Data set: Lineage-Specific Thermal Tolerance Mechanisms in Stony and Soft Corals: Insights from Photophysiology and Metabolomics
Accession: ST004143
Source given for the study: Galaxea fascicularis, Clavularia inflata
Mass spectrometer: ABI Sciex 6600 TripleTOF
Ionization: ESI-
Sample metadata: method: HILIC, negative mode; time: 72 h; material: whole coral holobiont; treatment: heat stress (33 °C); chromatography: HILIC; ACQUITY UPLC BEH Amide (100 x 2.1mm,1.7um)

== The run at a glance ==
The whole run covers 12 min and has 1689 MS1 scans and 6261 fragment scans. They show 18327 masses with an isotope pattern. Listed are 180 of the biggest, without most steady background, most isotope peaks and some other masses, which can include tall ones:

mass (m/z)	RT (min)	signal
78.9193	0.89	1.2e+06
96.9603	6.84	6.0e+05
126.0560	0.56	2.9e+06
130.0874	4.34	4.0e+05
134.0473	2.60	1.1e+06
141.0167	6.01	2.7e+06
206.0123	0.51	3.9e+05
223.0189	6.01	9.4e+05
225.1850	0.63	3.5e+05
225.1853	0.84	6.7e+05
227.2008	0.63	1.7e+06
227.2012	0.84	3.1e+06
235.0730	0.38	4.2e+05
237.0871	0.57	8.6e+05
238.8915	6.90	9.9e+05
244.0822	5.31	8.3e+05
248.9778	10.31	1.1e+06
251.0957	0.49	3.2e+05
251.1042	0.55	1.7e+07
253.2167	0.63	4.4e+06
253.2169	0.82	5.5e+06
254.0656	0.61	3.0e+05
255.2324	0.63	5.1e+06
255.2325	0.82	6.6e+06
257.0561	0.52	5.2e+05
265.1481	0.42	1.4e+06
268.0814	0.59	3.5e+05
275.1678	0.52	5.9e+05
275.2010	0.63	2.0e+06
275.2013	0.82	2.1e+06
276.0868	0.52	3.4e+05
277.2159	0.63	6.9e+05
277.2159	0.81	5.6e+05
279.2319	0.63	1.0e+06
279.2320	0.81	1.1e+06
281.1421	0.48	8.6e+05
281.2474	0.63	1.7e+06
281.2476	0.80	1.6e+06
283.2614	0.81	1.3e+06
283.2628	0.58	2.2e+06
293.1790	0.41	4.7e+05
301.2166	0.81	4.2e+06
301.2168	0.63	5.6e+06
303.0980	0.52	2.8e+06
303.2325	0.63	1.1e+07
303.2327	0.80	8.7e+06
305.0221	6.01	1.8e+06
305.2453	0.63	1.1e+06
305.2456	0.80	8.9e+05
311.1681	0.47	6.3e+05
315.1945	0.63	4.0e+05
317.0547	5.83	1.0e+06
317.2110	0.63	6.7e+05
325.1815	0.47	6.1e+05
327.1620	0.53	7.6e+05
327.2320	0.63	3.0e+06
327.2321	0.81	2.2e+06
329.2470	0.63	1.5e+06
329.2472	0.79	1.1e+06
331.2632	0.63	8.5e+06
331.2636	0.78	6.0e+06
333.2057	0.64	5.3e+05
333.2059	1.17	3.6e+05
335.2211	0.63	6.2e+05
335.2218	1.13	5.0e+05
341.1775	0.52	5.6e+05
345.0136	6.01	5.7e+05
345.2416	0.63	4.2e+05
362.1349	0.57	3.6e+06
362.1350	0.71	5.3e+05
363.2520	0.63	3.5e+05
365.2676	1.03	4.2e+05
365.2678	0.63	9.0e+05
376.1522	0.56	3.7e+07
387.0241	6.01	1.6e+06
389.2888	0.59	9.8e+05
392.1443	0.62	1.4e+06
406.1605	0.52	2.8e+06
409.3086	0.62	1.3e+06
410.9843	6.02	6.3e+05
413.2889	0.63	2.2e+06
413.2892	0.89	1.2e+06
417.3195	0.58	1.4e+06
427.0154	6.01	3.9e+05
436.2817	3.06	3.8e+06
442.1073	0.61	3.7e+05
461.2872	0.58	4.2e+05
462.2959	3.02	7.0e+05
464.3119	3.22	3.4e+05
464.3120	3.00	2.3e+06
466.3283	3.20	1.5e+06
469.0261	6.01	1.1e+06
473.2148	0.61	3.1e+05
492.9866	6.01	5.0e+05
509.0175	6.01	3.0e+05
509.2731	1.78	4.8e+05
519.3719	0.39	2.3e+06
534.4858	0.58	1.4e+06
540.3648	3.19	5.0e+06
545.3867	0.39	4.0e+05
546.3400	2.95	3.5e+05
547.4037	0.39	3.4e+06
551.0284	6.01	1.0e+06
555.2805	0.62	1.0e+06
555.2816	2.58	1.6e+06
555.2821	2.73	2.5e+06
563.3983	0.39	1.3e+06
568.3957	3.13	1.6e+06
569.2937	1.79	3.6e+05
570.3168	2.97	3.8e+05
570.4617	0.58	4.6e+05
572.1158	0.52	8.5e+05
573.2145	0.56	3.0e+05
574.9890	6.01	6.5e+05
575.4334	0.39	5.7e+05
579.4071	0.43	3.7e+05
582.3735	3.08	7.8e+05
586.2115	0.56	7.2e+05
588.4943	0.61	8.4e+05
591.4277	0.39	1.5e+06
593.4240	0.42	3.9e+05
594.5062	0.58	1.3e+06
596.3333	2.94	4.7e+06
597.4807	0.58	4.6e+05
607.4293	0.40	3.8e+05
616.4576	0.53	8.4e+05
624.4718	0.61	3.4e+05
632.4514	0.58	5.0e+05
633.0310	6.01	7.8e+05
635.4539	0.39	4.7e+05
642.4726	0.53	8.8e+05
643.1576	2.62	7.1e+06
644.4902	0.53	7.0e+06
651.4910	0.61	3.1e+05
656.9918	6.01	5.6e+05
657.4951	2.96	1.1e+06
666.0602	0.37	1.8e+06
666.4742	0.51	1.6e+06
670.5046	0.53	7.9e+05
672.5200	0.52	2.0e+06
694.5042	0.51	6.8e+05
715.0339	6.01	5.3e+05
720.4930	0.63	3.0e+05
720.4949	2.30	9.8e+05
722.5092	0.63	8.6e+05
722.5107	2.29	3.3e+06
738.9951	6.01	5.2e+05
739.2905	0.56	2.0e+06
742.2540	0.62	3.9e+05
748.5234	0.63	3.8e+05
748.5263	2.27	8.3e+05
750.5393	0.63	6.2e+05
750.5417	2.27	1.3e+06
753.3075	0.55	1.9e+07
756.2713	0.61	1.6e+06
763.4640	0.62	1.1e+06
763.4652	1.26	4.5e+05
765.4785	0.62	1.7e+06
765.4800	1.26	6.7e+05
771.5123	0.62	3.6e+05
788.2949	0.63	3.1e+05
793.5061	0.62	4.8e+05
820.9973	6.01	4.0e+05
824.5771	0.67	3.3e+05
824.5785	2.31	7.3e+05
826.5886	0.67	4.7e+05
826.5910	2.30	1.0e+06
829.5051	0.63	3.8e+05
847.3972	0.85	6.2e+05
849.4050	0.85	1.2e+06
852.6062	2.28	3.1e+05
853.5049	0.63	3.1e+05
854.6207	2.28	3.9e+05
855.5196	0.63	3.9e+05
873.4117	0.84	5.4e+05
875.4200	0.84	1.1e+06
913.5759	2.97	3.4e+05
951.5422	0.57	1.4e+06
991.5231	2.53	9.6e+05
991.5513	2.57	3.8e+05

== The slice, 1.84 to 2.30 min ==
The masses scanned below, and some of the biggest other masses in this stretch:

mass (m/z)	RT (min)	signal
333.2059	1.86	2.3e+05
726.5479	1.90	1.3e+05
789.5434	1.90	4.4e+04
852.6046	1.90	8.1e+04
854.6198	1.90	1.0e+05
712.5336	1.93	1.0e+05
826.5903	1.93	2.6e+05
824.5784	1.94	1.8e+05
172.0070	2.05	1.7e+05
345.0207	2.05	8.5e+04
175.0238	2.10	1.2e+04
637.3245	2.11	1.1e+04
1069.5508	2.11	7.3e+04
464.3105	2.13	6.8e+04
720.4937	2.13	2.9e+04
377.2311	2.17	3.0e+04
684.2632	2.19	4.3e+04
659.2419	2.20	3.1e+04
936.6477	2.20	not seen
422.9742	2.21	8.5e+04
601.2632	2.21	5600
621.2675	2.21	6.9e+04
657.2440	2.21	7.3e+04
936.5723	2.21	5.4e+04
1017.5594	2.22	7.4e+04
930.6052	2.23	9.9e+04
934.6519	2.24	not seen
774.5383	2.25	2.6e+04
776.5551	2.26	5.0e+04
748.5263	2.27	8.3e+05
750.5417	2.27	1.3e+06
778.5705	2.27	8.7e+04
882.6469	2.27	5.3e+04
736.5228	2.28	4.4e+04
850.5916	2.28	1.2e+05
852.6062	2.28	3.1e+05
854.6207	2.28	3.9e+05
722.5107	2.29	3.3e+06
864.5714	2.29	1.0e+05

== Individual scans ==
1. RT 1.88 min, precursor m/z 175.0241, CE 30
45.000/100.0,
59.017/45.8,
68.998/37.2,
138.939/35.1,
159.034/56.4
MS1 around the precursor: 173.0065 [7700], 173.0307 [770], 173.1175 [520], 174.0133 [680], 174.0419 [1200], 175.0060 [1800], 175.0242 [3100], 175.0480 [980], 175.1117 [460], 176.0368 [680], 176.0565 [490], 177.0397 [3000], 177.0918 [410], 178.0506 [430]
The ion is C6H7O6-. Some main peaks are unassigned, so the spectrum may be mixed. The spectrum may be mixed.

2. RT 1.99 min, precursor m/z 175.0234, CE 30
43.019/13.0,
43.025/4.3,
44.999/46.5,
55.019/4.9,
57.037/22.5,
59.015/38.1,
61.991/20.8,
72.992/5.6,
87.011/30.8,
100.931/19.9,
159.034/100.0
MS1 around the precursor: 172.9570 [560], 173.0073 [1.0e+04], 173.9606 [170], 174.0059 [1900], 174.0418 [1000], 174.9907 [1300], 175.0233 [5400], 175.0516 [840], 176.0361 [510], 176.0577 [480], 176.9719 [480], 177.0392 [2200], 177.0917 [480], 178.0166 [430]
Tentative composition C6H7O6-. This scan alone may not settle the call. Some main peaks are unassigned, so the spectrum may be mixed.

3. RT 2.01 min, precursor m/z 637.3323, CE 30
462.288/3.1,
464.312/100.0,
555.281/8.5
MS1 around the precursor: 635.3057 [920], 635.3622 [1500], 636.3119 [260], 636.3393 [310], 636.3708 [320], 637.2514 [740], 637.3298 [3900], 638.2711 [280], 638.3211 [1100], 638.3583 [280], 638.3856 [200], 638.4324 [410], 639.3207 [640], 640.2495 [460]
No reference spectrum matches. Tentative formulas, best first: C30H54O12P-, score 0.15.

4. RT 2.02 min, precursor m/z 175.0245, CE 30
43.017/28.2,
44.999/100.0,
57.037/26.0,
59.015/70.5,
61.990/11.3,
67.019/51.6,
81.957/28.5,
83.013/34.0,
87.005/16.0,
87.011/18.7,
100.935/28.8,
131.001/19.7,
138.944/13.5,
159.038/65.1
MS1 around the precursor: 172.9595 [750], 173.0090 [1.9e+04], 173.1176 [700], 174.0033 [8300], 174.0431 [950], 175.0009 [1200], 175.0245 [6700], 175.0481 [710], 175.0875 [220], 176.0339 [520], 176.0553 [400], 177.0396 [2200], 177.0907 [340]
The ion is C6H7O6-. This scan alone may not settle the call.

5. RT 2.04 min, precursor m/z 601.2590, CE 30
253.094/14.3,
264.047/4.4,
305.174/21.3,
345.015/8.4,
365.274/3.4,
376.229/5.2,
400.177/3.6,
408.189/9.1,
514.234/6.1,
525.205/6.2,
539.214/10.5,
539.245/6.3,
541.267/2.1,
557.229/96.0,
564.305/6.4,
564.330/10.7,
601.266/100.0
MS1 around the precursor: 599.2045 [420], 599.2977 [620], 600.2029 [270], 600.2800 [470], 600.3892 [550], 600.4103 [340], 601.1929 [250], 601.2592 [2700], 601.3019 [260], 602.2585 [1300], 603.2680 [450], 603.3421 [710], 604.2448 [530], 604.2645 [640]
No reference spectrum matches. No formula scored well.

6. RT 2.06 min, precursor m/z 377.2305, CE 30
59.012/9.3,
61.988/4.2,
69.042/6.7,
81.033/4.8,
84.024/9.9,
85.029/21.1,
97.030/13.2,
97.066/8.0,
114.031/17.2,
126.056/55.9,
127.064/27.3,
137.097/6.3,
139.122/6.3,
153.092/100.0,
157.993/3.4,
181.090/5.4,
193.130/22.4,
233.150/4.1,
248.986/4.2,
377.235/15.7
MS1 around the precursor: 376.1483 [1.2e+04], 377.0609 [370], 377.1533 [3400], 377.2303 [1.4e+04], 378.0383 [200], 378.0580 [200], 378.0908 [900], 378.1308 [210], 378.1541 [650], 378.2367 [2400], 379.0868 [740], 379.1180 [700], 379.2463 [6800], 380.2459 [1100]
Tentative composition C22H33O5-. This scan alone may not settle the call.
Possible structures for C22H34O5 [M-H]- (probability): 10-F4t-NeuroP, CCC=CCC1C(O)CC(O)C1C=CC(O)CC=CCC=CCCC(=O)O, p=0.11 | none of these, p=0.89
Peaks: 377.235 = C22H33O5- (precursor) | 153.092 = C9H13O2- | 137.097 = C9H13O- | 97.066 = C6H9O- | 97.030 = C5H5O2- | 85.029 = C4H5O2-

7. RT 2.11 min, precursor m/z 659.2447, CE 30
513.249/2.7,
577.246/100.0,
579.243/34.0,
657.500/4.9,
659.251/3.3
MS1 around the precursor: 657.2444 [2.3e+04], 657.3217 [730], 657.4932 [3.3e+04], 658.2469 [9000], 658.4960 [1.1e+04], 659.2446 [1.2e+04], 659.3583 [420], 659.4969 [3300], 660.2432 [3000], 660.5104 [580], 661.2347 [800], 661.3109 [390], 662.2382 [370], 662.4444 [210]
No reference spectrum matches. Tentative formulas, best first: C30H44O14P-, score 0.43.

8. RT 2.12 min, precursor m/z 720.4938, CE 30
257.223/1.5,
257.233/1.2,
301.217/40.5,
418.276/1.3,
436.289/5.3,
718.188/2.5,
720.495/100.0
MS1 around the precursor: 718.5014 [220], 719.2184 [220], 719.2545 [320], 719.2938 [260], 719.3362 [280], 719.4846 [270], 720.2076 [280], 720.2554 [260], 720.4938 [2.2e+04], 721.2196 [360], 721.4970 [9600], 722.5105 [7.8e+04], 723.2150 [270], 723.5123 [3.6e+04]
Likely the lipid PE O-36:6 (C41H72NO7P, [M-H]-). This scan alone may not settle the call.
Peaks: 720.495 = C41H71NO7P- (precursor) | 301.217 = C20H29O2-

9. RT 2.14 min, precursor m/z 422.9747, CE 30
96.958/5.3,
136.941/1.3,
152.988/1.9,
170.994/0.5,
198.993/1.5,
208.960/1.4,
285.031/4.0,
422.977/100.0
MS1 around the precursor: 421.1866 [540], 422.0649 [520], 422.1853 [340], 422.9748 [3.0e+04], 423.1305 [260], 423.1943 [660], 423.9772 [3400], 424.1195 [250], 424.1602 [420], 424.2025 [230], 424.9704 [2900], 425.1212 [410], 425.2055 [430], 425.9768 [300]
Likely inorganic or metal-containing ion. This scan alone may not settle the call.

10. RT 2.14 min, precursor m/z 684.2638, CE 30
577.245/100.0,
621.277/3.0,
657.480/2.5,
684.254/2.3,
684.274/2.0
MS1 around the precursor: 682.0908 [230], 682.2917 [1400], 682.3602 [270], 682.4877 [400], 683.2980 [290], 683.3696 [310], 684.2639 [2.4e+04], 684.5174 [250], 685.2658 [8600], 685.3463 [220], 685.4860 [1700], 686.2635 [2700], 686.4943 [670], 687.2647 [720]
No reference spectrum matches. Tentative formulas, best first: C36H46NO8S2-, score 0.09.

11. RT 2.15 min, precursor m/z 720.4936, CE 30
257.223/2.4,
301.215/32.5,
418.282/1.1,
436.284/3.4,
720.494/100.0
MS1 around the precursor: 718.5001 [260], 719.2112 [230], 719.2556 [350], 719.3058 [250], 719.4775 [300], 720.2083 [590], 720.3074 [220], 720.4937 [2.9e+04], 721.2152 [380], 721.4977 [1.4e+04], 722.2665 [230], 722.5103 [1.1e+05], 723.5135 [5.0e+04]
The ion is C41H71NO7P-. This scan alone may not settle the call.

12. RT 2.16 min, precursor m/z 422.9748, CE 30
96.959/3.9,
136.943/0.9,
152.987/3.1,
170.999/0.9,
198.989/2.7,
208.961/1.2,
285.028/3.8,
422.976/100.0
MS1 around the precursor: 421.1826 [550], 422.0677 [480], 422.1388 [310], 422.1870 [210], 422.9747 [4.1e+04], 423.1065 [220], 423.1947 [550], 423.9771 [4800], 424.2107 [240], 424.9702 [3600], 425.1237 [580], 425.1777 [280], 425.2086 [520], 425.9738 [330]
Likely inorganic or metal-containing ion. This scan alone may not settle the call.

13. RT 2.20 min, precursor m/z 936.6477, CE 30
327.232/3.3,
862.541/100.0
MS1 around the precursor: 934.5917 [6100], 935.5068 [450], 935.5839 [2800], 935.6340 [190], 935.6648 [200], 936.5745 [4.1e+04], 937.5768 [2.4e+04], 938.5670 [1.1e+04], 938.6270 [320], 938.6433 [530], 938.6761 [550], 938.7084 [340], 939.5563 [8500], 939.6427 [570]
Tentative composition C53H93NO10P-. What was isolated is the M+2 isotope of that ion.

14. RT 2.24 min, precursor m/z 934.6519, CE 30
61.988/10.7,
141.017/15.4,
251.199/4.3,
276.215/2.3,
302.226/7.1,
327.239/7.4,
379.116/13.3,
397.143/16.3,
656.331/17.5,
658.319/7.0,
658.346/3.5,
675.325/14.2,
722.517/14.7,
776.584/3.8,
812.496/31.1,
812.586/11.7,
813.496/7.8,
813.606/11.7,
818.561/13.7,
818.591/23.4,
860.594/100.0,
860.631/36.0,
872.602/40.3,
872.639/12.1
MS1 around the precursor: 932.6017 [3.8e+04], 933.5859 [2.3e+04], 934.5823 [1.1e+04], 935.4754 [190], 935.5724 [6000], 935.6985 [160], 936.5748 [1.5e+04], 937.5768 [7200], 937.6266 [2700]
Tentative composition C53H93NO10P-.

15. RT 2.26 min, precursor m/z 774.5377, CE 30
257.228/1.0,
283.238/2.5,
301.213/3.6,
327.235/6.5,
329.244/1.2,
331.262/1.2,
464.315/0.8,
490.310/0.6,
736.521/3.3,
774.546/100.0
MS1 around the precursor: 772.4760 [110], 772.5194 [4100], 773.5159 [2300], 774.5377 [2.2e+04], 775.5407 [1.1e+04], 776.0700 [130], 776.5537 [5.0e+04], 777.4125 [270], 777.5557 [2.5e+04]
The ion is C45H77NO7P-. This scan alone may not settle the call.

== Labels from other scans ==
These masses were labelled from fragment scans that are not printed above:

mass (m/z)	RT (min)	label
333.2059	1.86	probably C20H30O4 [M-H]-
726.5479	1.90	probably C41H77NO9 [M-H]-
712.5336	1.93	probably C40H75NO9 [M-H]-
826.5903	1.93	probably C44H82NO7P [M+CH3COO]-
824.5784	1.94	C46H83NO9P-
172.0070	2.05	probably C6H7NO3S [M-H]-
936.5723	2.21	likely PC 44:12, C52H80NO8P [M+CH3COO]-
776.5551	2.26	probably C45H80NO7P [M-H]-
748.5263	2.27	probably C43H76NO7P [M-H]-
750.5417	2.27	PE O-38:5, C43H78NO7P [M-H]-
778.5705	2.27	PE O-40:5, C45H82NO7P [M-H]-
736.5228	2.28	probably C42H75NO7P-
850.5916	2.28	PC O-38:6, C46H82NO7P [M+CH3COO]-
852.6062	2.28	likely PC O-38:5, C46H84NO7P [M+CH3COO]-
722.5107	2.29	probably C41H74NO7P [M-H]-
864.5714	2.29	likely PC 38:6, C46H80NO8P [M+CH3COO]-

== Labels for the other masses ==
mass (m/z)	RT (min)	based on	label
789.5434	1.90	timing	probably [M+NO3]- of the molecule that gives 726.5479 (C41H77NO9)
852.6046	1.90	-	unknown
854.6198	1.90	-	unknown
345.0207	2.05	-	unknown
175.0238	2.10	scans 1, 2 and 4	probably C6H7O6- (the spectrum may be mixed)
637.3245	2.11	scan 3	unknown
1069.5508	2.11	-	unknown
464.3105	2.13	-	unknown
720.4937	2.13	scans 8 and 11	likely PE O-36:6, C41H72NO7P [M-H]-
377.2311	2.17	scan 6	tentatively C22H33O5-
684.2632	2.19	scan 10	unknown
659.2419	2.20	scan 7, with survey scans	probably an isotope peak of 657.2440
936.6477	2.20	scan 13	perhaps an isotope peak of C53H93NO10P- (not in the survey scan, so doubtful)
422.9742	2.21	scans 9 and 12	probably an inorganic or metal-containing ion
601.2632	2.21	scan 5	unknown
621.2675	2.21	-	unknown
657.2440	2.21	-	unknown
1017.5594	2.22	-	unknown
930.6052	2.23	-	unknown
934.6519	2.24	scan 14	tentatively C53H93NO10P- (not in the survey scan, so doubtful)
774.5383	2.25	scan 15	probably C45H77NO7P-
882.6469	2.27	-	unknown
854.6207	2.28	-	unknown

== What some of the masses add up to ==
- At 1.90 min, 2 masses probably come from one molecule, C41H77NO9: 726.5479 [M-H]- and 789.5434 [M+NO3]-.